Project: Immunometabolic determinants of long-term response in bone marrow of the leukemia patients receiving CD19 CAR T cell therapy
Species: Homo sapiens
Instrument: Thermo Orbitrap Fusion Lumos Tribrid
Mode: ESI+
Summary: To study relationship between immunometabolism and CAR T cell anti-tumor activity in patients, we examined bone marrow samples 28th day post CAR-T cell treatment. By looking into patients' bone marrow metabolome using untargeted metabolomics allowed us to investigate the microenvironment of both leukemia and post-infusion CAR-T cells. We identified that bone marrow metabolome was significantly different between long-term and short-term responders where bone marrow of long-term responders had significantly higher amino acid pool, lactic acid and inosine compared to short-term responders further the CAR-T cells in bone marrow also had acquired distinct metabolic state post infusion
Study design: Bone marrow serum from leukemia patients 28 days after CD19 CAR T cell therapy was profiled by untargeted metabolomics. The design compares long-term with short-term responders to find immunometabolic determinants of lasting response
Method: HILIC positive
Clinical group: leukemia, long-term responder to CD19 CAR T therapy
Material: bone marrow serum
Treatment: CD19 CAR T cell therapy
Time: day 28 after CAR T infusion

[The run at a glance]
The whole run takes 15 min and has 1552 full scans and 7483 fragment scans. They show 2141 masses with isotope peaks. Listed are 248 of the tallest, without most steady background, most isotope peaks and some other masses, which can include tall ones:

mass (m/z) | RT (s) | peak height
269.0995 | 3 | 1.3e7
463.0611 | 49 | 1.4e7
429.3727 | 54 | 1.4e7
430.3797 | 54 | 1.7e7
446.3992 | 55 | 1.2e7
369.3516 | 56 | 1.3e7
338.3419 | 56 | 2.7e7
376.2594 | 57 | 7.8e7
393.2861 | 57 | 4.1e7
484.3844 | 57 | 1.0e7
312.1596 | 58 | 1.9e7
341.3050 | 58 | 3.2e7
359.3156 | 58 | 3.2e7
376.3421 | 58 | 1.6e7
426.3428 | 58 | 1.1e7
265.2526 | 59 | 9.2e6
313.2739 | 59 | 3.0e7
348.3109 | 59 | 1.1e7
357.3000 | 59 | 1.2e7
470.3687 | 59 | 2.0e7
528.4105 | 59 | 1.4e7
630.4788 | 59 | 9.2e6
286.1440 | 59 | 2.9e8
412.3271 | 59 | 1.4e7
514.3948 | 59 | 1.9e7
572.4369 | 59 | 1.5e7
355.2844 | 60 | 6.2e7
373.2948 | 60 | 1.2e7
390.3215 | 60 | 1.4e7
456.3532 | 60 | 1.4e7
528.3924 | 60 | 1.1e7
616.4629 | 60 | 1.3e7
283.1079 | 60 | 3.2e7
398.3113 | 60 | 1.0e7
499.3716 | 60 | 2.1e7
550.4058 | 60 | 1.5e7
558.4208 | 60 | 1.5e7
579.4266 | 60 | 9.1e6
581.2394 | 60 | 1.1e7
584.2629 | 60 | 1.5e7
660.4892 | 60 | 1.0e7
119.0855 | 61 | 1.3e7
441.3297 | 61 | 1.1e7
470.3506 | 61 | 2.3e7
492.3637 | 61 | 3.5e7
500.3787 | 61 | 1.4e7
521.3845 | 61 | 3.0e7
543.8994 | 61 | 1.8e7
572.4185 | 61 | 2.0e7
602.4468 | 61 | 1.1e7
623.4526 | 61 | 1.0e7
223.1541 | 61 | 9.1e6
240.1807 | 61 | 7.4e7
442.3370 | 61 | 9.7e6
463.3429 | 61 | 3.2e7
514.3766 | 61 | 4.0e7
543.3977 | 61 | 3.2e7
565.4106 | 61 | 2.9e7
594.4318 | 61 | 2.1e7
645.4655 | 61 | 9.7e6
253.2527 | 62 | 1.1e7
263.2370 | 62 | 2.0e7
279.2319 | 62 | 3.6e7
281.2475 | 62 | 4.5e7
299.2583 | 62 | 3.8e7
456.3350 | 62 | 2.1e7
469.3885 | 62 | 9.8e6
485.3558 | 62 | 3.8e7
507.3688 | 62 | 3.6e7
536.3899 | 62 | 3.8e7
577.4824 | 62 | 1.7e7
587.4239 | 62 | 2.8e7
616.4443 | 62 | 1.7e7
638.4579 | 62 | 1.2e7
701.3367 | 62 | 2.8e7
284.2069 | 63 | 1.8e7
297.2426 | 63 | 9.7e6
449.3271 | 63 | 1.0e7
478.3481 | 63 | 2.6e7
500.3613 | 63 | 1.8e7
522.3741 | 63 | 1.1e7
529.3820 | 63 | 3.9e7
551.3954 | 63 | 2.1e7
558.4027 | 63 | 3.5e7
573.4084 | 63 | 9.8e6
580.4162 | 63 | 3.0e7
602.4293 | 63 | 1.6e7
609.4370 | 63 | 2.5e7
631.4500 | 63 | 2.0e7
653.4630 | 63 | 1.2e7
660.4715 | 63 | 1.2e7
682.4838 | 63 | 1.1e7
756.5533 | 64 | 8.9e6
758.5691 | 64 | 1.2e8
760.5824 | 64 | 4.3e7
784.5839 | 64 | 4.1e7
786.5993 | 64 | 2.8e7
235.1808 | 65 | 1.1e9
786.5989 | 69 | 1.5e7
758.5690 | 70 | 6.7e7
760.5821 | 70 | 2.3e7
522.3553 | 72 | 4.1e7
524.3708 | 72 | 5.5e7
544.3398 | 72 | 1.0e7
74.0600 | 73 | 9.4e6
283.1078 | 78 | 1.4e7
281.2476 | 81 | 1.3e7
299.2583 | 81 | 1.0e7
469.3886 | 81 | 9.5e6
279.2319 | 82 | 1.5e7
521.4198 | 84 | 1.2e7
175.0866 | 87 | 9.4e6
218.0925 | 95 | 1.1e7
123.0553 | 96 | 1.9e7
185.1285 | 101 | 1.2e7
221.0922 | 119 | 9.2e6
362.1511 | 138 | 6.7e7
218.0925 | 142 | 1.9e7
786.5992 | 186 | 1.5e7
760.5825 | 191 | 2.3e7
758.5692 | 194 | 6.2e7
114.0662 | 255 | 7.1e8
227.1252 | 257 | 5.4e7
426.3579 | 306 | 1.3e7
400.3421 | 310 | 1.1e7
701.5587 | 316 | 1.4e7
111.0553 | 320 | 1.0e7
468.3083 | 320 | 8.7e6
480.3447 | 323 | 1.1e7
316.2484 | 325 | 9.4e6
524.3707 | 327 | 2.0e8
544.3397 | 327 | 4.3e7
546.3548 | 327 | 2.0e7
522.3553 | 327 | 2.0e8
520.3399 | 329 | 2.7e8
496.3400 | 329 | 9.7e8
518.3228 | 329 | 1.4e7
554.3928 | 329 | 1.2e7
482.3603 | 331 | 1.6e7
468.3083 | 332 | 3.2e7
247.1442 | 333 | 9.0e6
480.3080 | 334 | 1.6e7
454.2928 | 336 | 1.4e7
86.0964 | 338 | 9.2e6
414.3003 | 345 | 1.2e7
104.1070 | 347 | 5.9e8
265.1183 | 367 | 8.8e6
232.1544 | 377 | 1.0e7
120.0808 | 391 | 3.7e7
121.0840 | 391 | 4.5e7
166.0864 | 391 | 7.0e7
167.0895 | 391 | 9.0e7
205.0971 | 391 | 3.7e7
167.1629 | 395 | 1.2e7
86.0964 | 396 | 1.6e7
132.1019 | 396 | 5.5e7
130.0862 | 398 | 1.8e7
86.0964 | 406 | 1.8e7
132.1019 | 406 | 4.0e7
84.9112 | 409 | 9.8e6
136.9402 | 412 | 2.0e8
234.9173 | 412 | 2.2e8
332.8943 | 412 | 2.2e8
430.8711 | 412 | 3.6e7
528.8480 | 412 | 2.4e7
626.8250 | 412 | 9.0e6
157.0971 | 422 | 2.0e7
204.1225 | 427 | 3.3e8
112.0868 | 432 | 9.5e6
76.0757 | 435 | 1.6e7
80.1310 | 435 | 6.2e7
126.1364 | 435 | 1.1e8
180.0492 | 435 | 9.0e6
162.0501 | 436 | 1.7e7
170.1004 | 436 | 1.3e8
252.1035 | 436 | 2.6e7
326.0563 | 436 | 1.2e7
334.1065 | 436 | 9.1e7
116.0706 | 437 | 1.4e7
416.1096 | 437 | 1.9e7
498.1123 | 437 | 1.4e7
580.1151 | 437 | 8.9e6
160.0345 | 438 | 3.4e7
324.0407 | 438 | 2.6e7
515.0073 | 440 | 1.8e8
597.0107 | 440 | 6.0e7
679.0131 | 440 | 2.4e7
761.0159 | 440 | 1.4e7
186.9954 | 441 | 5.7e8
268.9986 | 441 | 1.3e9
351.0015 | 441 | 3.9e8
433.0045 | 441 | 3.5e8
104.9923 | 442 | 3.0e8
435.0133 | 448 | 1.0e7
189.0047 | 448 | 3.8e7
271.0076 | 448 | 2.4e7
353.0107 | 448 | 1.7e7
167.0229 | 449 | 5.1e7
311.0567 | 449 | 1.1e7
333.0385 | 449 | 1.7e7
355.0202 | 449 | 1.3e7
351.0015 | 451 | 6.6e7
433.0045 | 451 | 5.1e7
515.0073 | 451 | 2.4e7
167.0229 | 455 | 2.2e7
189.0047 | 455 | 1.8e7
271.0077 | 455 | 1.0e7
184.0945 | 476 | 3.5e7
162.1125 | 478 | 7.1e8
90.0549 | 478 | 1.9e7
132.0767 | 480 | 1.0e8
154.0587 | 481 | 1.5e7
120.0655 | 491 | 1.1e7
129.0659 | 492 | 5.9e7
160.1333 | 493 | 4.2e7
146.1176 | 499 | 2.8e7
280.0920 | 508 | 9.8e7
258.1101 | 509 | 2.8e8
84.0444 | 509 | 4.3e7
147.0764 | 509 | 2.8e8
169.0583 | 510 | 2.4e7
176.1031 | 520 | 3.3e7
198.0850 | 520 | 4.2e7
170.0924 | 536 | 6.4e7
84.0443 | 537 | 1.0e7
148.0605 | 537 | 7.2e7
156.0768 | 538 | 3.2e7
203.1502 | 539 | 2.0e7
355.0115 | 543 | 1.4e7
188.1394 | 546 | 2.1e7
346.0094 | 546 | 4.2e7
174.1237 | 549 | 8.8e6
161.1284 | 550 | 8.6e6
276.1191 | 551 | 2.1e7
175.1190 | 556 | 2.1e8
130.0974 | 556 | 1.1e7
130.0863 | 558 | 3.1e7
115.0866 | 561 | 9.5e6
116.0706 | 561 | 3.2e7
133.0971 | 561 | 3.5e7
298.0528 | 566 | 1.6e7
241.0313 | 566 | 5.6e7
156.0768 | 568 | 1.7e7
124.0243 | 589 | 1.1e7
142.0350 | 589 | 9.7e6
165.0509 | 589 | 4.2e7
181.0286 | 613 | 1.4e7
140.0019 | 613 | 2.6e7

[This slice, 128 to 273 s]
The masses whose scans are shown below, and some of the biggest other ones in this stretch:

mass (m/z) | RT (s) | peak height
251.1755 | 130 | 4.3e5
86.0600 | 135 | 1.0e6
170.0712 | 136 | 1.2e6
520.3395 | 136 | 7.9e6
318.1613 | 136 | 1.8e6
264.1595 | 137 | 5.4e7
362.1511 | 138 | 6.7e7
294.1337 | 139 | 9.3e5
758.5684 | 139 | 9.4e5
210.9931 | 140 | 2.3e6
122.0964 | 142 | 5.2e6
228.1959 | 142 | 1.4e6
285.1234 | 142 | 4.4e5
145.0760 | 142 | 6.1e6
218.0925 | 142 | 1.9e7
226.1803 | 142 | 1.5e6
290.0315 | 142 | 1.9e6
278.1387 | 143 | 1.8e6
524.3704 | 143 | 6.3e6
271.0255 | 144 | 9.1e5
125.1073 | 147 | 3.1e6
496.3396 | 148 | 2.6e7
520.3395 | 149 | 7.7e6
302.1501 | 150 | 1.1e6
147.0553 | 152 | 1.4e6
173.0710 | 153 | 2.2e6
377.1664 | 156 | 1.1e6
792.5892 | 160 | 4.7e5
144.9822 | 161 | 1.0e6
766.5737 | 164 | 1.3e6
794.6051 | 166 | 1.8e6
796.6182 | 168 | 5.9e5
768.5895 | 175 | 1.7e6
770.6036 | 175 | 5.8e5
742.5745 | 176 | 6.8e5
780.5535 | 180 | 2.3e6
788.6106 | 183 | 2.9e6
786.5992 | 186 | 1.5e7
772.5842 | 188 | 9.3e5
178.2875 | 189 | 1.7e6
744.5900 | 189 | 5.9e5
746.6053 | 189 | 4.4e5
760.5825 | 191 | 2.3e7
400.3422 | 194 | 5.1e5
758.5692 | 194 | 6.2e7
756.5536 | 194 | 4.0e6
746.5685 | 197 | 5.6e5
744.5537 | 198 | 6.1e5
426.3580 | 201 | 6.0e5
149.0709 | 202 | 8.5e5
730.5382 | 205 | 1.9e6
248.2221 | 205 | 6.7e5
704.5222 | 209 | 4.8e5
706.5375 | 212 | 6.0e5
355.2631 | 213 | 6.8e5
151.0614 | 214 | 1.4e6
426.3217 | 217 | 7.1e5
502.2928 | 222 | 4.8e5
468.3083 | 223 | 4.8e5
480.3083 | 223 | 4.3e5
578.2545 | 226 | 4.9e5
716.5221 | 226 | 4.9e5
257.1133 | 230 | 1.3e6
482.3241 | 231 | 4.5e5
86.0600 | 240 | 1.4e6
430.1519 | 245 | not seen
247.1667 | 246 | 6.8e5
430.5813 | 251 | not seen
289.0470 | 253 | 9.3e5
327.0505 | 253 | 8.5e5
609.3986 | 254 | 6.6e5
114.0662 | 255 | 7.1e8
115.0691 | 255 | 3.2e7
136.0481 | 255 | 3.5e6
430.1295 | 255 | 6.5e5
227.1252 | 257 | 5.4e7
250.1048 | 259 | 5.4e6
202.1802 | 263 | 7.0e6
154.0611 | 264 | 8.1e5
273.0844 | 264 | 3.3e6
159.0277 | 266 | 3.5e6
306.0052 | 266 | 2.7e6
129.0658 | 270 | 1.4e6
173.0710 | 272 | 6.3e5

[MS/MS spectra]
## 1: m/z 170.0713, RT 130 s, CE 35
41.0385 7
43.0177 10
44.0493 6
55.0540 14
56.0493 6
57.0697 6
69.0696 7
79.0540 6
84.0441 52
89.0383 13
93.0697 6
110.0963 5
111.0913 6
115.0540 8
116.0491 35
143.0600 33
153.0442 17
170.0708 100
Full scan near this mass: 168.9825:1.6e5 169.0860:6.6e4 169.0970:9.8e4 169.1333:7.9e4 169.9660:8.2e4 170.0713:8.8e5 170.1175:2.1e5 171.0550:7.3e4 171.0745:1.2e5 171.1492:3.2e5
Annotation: Ion C10H8N3+, likely [M+H]+ of C10H7N3; structure open.

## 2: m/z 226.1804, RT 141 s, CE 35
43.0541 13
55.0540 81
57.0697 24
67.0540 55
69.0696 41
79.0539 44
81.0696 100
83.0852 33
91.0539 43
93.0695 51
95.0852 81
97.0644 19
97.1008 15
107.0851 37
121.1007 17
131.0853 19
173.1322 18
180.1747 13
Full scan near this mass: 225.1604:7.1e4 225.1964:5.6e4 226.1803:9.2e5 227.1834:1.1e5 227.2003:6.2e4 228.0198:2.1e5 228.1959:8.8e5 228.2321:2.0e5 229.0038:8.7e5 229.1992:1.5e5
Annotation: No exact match. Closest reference: FA 13:1;O2 ([M+H-H2O]+ 227.1642), shifted by -0.9840 (+HN -O). Ion formula C13H24NO2+. Suggests O replaced by NH (such as acid to amide). Treat the relationship as a lead only.
Assigned peaks: 55.0540 C4H7+; 57.0697 C4H9+; 67.0540 C5H7+; 69.0696 C5H9+; 79.0539 C6H7+; 81.0696 C6H9+; 83.0852 C6H11+; 93.0695 C7H9+; 95.0852 C7H11+; 97.0644 C6H9O+; 97.1008 C7H13+; 107.0851 C8H11+; 121.1007 C9H13+; 180.1747 C12H22N+ loss of CH2O2

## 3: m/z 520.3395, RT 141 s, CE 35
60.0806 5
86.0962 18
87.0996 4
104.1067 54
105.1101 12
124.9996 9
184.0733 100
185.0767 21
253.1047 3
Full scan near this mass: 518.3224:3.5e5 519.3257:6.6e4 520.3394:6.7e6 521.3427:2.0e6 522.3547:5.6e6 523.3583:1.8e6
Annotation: Fragments are those of a lysophosphatidylcholine. Mass fits LPC 18:2, C26H50NO7P, as [M+H]+.
Assigned peaks: 60.0806 C3H10N+; 86.0962 C5H12N+; 104.1067 C5H14NO+; 124.9996 C2H6O4P+; 184.0733 C5H15NO4P+

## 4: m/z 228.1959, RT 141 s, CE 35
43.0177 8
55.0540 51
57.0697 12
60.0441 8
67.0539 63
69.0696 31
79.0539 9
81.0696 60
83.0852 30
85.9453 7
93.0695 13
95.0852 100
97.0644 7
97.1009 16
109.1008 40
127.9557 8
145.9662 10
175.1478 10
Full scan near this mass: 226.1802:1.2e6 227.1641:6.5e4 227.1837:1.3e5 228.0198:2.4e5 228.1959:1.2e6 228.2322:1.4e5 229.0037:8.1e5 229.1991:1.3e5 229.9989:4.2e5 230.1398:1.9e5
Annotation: The ion is C13H26NO2+. Confidence 1.00.
Assigned peaks: 43.0177 C2H3O+; 55.0540 C4H7+; 57.0697 C4H9+; 60.0441 C2H6NO+; 67.0539 C5H7+; 69.0696 C5H9+; 79.0539 C6H7+; 81.0696 C6H9+; 83.0852 C6H11+; 93.0695 C7H9+; 95.0852 C7H11+; 97.0644 C6H9O+; 97.1009 C7H13+; 109.1008 C8H13+; 175.1478 C13H19+ loss of 2 H2O + NH3

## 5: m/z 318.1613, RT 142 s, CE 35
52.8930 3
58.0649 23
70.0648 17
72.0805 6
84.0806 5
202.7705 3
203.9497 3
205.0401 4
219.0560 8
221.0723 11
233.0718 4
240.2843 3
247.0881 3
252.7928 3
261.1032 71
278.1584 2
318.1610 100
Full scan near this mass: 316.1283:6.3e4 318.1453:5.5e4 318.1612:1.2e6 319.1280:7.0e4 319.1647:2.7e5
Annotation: The ion is C17H21FN3O2+. Confidence 0.99. Class: Quinolines and derivatives. Possibly formed in the source.
Assigned peaks: 58.0649 C3H8N+; 70.0648 C4H8N+; 72.0805 C4H10N+; 84.0806 C5H10N+; 205.0401 C10H6FN2O2+; 219.0560 C11H8FN2O2+ loss of C6H13N; 221.0723 C11H10FN2O2+ loss of C6H11N; 233.0718 C12H10FN2O2+ loss of C5H11N; 261.1032 C14H14FN2O2+ loss of C3H7N; 318.1610 C17H21FN3O2+ precursor

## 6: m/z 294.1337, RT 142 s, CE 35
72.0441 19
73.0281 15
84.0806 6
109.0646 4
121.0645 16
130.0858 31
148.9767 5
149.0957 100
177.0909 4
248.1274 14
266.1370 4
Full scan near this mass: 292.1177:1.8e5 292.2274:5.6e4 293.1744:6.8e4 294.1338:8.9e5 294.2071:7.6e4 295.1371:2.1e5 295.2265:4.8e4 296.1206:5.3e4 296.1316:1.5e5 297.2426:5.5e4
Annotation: Ion C15H20NO5+, likely [M+H]+ of C15H19NO5; structure open. Confidence 0.97.
Assigned peaks: 72.0441 C3H6NO+; 73.0281 C3H5O2+; 84.0806 C5H10N+; 121.0645 C8H9O+; 130.0858 C6H12NO2+; 149.0957 C10H13O+; 248.1274 C14H18NO3+ loss of CH2O2

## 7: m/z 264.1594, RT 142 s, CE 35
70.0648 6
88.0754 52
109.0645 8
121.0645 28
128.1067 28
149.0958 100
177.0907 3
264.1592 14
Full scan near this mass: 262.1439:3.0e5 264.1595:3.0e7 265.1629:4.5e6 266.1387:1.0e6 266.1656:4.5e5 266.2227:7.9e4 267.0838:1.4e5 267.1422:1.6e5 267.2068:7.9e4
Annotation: The ion is C15H22NO3+. Confidence 1.00. Class: Organooxygen compounds.
Assigned peaks: 70.0648 C4H8N+; 88.0754 C4H10NO+; 109.0645 C7H9O+; 121.0645 C8H9O+; 128.1067 C7H14NO+; 149.0958 C10H13O+; 264.1592 C15H22NO3+ precursor

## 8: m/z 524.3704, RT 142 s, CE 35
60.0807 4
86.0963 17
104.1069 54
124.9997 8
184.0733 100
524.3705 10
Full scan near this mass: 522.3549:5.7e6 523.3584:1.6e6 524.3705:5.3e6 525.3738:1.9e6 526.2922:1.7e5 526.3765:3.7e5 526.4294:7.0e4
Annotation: Fragments are those of a lysophosphatidylcholine. Mass fits LPC 18:0, C26H54NO7P, as [M+H]+.
Assigned peaks: 60.0807 C3H10N+; 86.0963 C5H12N+; 104.1069 C5H14NO+; 124.9997 C2H6O4P+; 184.0733 C5H15NO4P+; 524.3705 C26H55NO7P+ precursor

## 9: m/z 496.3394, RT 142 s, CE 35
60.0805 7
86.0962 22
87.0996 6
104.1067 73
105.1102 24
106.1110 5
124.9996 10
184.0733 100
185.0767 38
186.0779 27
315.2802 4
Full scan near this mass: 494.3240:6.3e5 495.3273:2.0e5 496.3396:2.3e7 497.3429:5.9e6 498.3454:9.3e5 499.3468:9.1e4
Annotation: [M+H]+ of LPC 16:0, C24H50NO7P (rule-based lipid annotation). The spectrum gives chain length, not branching or attachment site.
Assigned peaks: 60.0805 C3H10N+; 86.0962 C5H12N+; 104.1067 C5H14NO+; 124.9996 C2H6O4P+; 184.0733 C5H15NO4P+

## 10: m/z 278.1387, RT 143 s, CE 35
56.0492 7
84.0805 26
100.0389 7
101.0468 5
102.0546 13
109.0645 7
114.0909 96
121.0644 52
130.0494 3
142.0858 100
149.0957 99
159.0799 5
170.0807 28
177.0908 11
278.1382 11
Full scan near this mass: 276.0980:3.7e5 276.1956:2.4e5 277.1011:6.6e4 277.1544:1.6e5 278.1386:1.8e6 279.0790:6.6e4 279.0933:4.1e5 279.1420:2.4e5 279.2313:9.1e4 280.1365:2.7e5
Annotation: The ion is C15H20NO4+. Confidence 0.99. Class: Carboxylic acids and derivatives.
Assigned peaks: 56.0492 C3H6N+; 84.0805 C5H10N+; 100.0389 C4H6NO2+; 102.0546 C4H8NO2+; 109.0645 C7H9O+; 114.0909 C6H12NO+; 121.0644 C8H9O+; 142.0858 C7H12NO2+; 149.0957 C10H13O+; 159.0799 C11H11O+; 170.0807 C8H12NO3+; 177.0908 C11H13O2+; 278.1382 C15H20NO4+ precursor

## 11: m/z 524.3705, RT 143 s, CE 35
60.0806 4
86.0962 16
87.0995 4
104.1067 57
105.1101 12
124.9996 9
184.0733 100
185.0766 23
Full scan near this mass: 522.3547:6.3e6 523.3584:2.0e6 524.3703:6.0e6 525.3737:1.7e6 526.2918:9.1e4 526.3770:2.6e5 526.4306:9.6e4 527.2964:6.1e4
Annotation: [M+H]+ of LPC 18:0, C26H54NO7P (rule-based lipid annotation).
Assigned peaks: 60.0806 C3H10N+; 86.0962 C5H12N+; 104.1067 C5H14NO+; 124.9996 C2H6O4P+; 184.0733 C5H15NO4P+

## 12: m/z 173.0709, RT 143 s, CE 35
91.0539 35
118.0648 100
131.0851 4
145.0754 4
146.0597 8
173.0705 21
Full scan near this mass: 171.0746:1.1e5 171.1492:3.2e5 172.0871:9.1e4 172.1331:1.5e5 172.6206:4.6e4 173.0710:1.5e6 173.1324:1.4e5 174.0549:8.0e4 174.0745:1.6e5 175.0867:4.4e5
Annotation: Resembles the [M+H]+ spectrum of 4-Hydroxyquinazoline (O=c1nc[nH]c2ccccc12, m/z 147.0553); the precursor differs by +C2H2. So [M+H]+ of C10H8N2O. The link is tentative.
Assigned peaks: 91.0539 C7H7+ loss of C3H2N2O; 118.0648 C8H8N+ loss of C2HNO; 145.0754 C9H9N2+ loss of CO; 146.0597 C9H8NO+ loss of HCN; 173.0705 C10H9N2O+ precursor

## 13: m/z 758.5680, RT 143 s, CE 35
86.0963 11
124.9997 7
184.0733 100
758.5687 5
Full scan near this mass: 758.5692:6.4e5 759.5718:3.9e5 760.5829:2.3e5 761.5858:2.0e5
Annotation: Lipid PC 34:2 (C42H80NO8P, [M+H]+); chains and positions are not fixed. Confidence 0.97.
Assigned peaks: 86.0963 C5H12N+; 124.9997 C2H6O4P+; 184.0733 C5H15NO4P+; 758.5687 C42H81NO8P+ precursor

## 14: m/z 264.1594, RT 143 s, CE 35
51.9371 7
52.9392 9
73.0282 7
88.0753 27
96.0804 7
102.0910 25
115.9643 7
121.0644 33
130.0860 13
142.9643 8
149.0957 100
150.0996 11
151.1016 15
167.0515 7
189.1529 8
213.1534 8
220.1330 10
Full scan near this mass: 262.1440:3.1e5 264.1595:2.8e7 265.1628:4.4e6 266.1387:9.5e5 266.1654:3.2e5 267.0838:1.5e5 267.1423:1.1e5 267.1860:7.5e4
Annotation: Ion C15H22NO3+, likely [M+H]+ of C15H21NO3; structure open. Confidence 0.90.
Assigned peaks: 73.0282 C3H5O2+; 88.0753 C4H10NO+; 96.0804 C6H10N+; 102.0910 C5H12NO+; 121.0644 C8H9O+; 130.0860 C6H12NO2+; 149.0957 C10H13O+; 220.1330 C13H18NO2+ loss of C2H4O

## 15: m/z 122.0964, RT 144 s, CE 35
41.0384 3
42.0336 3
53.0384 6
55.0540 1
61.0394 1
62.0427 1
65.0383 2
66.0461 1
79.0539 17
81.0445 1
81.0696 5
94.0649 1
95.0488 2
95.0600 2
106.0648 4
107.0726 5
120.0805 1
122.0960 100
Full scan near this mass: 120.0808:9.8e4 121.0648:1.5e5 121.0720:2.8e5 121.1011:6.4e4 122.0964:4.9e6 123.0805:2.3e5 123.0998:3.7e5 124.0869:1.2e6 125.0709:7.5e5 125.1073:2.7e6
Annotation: Ion C8H12N+, likely [M+H]+ of C8H11N; structure open. Confidence 0.95.
Possible structures for C8H11N [M+H]+ (probability): 0.29 2,4,6-Trimethylpyridine, Cc1cc(C)nc(C)c1; 0.06 2,3,6-trimethylpyridine, Cc1ccc(C)c(C)n1; 0.65 something else
Assigned peaks: 41.0384 C3H5+ loss of C5H7N; 42.0336 C2H4N+ loss of C6H8; 53.0384 C4H5+ loss of C4H7N; 55.0540 C4H7+ loss of C4H5N; 65.0383 C5H5+ loss of C3H7N; 79.0539 C6H7+ loss of C2H5N; 81.0696 C6H9+ loss of C2H3N; 94.0649 C6H8N+ loss of C2H4; 106.0648 C7H8N+ loss of CH4; 107.0726 C7H9N+•; 122.0960 C8H12N+ precursor

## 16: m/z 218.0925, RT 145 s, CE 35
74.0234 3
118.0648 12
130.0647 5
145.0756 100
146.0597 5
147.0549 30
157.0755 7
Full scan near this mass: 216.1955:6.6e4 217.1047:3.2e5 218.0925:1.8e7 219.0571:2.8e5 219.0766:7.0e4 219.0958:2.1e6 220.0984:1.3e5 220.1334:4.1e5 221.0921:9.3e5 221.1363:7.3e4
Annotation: Ion C11H12N3O2+, likely [M+H]+ of C11H11N3O2; structure open. Confidence 0.86.
Assigned peaks: 118.0648 C8H8N+; 130.0647 C9H8N+ loss of C2H4N2O2; 145.0756 C9H9N2+ loss of C2H3NO2; 146.0597 C9H8NO+ loss of C2H4N2O; 147.0549 C8H7N2O+ loss of C3H5NO; 157.0755 C10H9N2+ loss of CH3NO2

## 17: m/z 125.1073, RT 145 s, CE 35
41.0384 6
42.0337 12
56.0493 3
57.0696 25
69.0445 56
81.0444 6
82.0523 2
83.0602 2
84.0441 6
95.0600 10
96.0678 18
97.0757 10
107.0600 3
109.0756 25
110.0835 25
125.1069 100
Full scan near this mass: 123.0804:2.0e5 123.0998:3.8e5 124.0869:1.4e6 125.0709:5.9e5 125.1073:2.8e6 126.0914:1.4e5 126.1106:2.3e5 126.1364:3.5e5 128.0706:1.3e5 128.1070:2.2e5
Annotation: The ion is C7H13N2+. Confidence 1.00.
Assigned peaks: 41.0384 C3H5+ loss of C4H8N2; 42.0337 C2H4N+ loss of C5H9N; 56.0493 C3H6N+ loss of C4H7N; 57.0696 C4H9+ loss of C3H4N2; 69.0445 C3H5N2+ loss of C4H8; 81.0444 C4H5N2+ loss of C3H8; 95.0600 C5H7N2+ loss of C2H6; 97.0757 C5H9N2+ loss of C2H4; 109.0756 C6H9N2+ loss of CH4; 125.1069 C7H13N2+ precursor

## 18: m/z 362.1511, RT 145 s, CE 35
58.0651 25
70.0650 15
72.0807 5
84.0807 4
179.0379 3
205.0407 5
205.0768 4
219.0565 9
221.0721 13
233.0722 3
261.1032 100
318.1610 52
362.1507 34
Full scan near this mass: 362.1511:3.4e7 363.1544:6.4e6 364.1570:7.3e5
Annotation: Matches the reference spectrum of Levofloxacin. Formula C18H20FN3O4, ion [M+H]+, structure CC1COc2c(N3CCN(C)CC3)c(F)cc3c(=O)c(C(=O)O)cn1c23.
Assigned peaks: 58.0651 C3H8N+; 70.0650 C4H8N+; 72.0807 C4H10N+; 84.0807 C5H10N+; 205.0407 C10H6FN2O2+; 205.0768 C11H10FN2O+; 219.0565 C11H8FN2O2+; 221.0721 C11H10FN2O2+; 233.0722 C12H10FN2O2+; 261.1032 C14H14FN2O2+; 318.1610 C17H21FN3O2+ loss of CO2; 362.1507 C18H21FN3O4+ precursor

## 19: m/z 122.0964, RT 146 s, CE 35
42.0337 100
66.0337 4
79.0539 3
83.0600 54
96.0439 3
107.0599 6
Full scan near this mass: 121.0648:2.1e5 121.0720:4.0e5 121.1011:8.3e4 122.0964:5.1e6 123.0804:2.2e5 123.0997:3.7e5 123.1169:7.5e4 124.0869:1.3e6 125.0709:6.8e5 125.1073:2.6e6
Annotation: Ion C8H12N+, likely [M+H]+ of C8H11N; structure open. Confidence 0.94.
Possible structures for C8H11N [M+H]+ (probability): 0.09 Phenethylamine, NCCc1ccccc1; 0.04 2,6-Xylidine, Cc1cccc(C)c1N; 0.87 something else
Assigned peaks: 42.0337 C2H4N+ loss of C6H8; 66.0337 C4H4N+ loss of C4H8

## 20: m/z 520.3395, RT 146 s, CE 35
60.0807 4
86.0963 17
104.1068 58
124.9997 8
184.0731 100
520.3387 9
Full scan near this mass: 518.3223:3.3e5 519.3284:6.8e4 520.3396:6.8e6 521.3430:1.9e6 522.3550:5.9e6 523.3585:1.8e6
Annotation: LPC 18:2, C26H50NO7P, [M+H]+; lysophosphatidylcholine by its class-specific fragments.
Assigned peaks: 60.0807 C3H10N+; 86.0963 C5H12N+; 104.1068 C5H14NO+; 124.9997 C2H6O4P+; 184.0731 C5H15NO4P+; 520.3387 C26H51NO7P+ precursor

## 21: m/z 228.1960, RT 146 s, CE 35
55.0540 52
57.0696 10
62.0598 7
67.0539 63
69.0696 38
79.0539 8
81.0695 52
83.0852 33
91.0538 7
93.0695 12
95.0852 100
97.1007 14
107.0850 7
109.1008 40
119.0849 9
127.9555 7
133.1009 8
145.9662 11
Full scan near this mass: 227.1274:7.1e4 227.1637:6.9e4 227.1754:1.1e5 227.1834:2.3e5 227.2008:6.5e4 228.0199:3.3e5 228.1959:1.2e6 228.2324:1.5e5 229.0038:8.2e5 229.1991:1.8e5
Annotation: The ion is C13H26NO2+. Confidence 1.00.
Assigned peaks: 55.0540 C4H7+; 57.0696 C4H9+; 62.0598 C2H8NO+; 67.0539 C5H7+; 69.0696 C5H9+; 79.0539 C6H7+; 81.0695 C6H9+; 83.0852 C6H11+; 91.0538 C7H7+; 93.0695 C7H9+; 95.0852 C7H11+; 97.1007 C7H13+; 107.0850 C8H11+; 109.1008 C8H13+; 119.0849 C9H11+; 133.1009 C10H13+

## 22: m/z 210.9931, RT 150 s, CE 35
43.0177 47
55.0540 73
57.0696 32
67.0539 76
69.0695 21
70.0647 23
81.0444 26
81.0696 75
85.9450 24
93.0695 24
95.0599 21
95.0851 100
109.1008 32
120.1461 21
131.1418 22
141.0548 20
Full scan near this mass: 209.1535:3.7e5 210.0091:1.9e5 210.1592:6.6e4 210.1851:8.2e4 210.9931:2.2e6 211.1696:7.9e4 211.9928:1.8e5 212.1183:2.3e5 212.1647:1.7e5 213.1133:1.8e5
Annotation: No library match. No confident formula.

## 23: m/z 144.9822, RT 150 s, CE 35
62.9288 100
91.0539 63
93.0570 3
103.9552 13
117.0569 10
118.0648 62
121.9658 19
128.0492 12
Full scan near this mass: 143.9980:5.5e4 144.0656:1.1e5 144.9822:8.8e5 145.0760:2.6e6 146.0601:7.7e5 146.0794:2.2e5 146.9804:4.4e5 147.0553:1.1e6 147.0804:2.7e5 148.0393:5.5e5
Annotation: Likely inorganic or metal-containing ion. A better scan would help confirm this. Confidence 0.78. The spectrum may be mixed.

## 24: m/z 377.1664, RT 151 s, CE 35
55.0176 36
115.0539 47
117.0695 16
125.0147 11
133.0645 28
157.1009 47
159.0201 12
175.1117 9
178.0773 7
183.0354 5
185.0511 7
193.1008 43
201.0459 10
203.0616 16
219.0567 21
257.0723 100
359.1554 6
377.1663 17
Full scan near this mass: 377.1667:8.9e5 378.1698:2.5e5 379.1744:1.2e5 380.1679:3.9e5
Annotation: Ion formula probably C24H26O2P+.

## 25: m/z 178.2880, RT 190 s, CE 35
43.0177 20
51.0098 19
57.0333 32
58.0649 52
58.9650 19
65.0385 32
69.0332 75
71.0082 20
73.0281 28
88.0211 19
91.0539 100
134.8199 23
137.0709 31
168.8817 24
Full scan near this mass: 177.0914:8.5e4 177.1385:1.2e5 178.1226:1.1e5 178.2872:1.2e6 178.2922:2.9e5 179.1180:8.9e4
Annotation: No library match. No confident formula.

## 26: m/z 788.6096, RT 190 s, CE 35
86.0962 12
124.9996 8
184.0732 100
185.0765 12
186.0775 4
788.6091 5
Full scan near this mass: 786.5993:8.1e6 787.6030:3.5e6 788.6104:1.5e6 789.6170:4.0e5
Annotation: Ion formula probably C44H85NO8P+. What was isolated is the M+2 isotope of that ion. Confidence 0.70.

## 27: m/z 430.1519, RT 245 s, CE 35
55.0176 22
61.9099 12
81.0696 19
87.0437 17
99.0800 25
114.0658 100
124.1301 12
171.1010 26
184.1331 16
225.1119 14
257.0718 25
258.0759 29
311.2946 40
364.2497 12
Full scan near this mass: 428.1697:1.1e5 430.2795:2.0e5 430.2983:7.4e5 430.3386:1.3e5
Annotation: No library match. No confident formula. Fragments with one fitting formula: 171.1010 C9H15O3+, 114.0658 C4H8N3O+, 99.0800 C6H11O+, 87.0437 C4H7O2+, 81.0696 C6H9+, 55.0176 C3H3O+.

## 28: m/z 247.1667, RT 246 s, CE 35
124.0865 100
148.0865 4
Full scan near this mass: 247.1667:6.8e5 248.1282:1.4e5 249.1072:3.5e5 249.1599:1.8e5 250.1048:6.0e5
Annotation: The ion is C12H19N6+. A better scan would help confirm this. Confidence 0.97.
Assigned peaks: 124.0865 C6H10N3+

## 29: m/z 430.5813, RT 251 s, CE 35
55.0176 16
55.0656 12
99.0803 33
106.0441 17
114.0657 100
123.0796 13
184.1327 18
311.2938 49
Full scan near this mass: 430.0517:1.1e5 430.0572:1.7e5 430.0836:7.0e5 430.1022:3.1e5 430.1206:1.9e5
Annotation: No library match. No confident formula. Fragments with one fitting formula: 123.0796 C8H11O+, 114.0657 C4H8N3O+, 99.0803 C6H11O+, 55.0176 C3H3O+.

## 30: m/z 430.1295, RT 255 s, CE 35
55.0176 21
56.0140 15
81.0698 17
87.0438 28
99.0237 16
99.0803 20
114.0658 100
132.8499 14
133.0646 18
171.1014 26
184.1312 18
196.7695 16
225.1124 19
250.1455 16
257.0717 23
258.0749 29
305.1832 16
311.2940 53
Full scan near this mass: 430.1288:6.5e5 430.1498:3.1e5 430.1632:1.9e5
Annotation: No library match. No confident formula. Fragments with one fitting formula: 171.1014 C9H15O3+, 114.0658 C4H8N3O+, 99.0803 C6H11O+, 87.0438 C4H7O2+, 81.0698 C6H9+, 55.0176 C3H3O+.

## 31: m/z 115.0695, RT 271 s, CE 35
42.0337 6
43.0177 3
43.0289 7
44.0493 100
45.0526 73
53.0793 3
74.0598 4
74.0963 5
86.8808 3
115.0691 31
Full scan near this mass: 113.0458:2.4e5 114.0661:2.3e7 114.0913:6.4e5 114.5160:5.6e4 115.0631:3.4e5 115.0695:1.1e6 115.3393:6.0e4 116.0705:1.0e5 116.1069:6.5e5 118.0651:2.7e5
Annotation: The ion is C4H8N3O+. What was isolated is the M+1 isotope of that ion. Confidence 0.98.

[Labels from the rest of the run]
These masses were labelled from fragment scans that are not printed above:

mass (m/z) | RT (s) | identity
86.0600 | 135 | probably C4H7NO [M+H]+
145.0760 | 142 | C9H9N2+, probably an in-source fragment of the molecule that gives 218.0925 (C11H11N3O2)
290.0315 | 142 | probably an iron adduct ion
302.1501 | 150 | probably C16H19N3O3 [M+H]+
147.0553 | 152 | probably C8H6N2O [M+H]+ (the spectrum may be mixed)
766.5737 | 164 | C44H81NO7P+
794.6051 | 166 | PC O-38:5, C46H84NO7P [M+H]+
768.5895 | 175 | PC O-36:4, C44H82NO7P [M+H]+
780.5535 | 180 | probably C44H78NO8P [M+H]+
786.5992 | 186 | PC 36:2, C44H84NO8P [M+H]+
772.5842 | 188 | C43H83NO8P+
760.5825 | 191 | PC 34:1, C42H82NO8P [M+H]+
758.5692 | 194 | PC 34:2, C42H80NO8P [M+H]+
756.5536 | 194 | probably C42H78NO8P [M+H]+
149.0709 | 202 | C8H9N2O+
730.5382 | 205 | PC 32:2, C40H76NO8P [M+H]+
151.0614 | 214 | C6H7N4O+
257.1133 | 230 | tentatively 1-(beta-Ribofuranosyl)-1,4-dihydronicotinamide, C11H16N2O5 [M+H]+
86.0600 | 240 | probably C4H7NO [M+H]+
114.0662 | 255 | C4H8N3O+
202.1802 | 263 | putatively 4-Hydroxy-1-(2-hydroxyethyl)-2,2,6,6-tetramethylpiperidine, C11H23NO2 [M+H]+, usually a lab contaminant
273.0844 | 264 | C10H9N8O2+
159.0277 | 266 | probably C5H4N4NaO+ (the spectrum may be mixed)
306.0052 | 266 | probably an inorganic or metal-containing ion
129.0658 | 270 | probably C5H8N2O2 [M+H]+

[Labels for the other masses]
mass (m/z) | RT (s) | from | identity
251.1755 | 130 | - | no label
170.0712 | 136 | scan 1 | probably C10H7N3 [M+H]+
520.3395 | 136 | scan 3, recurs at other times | LPC 18:2, C26H50NO7P [M+H]+ (perhaps background, or a peak's tail)
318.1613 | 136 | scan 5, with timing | C17H21FN3O2+, probably an in-source fragment of the molecule that gives 362.1511 (putatively Levofloxacin)
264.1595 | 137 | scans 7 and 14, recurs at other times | probably C15H21NO3 [M+H]+ (perhaps background, or a peak's tail)
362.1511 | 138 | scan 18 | putatively Levofloxacin, C18H20FN3O4 [M+H]+
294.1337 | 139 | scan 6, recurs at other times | probably C15H19NO5 [M+H]+ (perhaps background, or a peak's tail)
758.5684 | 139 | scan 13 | PC 34:2, C42H80NO8P [M+H]+
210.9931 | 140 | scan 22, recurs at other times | no label (perhaps background, or a peak's tail)
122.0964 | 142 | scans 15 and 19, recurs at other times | probably C8H11N [M+H]+ (perhaps background, or a peak's tail)
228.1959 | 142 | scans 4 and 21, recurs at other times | C13H26NO2+ (perhaps background, or a peak's tail)
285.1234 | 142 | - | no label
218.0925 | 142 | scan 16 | probably C11H11N3O2 [M+H]+
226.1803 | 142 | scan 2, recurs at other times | C13H24NO2+ (perhaps background, or a peak's tail)
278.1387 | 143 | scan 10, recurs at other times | C15H20NO4+ (perhaps background, or a peak's tail)
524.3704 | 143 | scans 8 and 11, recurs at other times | LPC 18:0, C26H54NO7P [M+H]+ (perhaps background, or a peak's tail)
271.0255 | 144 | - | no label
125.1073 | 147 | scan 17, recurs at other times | C7H13N2+ (perhaps background, or a peak's tail)
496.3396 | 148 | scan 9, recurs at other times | LPC 16:0, C24H50NO7P [M+H]+ (perhaps background, or a peak's tail)
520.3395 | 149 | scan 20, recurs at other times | LPC 18:2, C26H50NO7P [M+H]+ (perhaps background, or a peak's tail)
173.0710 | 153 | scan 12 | probably C10H8N2O [M+H]+
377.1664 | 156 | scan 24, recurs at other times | tentatively C24H26O2P+ (perhaps background, or a peak's tail)
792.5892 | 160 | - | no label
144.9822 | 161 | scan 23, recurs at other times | probably an inorganic or metal-containing ion (perhaps background, or a peak's tail)
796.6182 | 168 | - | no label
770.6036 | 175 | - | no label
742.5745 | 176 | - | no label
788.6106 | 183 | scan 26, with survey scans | probably an isotope peak of 786.5992
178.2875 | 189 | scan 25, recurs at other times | no label (perhaps background, or a peak's tail)
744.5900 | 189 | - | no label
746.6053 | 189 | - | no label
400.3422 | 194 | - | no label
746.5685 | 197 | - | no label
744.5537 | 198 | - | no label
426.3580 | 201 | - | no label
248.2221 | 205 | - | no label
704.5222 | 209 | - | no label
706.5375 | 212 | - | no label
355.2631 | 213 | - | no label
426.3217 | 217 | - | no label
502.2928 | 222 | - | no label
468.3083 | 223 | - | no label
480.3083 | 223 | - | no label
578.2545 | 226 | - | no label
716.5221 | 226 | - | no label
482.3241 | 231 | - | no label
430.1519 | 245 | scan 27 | no label
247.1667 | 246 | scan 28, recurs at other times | probably C12H19N6+ (perhaps background, or a peak's tail)
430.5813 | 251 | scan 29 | no label
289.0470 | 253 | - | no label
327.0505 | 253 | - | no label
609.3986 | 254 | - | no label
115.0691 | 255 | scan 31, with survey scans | probably an isotope peak of 114.0662
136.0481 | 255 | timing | probably [M+Na]+ of the molecule that gives 114.0662 (C4H7N3O)
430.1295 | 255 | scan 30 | no label
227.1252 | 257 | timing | probably [2M+H]+ of the molecule that gives 114.0662 (C4H7N3O)
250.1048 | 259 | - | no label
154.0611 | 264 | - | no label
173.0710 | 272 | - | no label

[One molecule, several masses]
- At 138 s, 2 masses probably come from one molecule, putatively Levofloxacin (C18H20FN3O4): 362.1511 [M+H]+ and 318.1613 fragment.
- At 142 s, 2 masses probably come from one molecule, C11H11N3O2: 218.0925 [M+H]+ and 145.0760 fragment.
- At 255 s, 3 masses probably come from one molecule, C4H7N3O: 114.0662 [M+H]+, 136.0481 [M+Na]+ and 227.1252 [2M+H]+.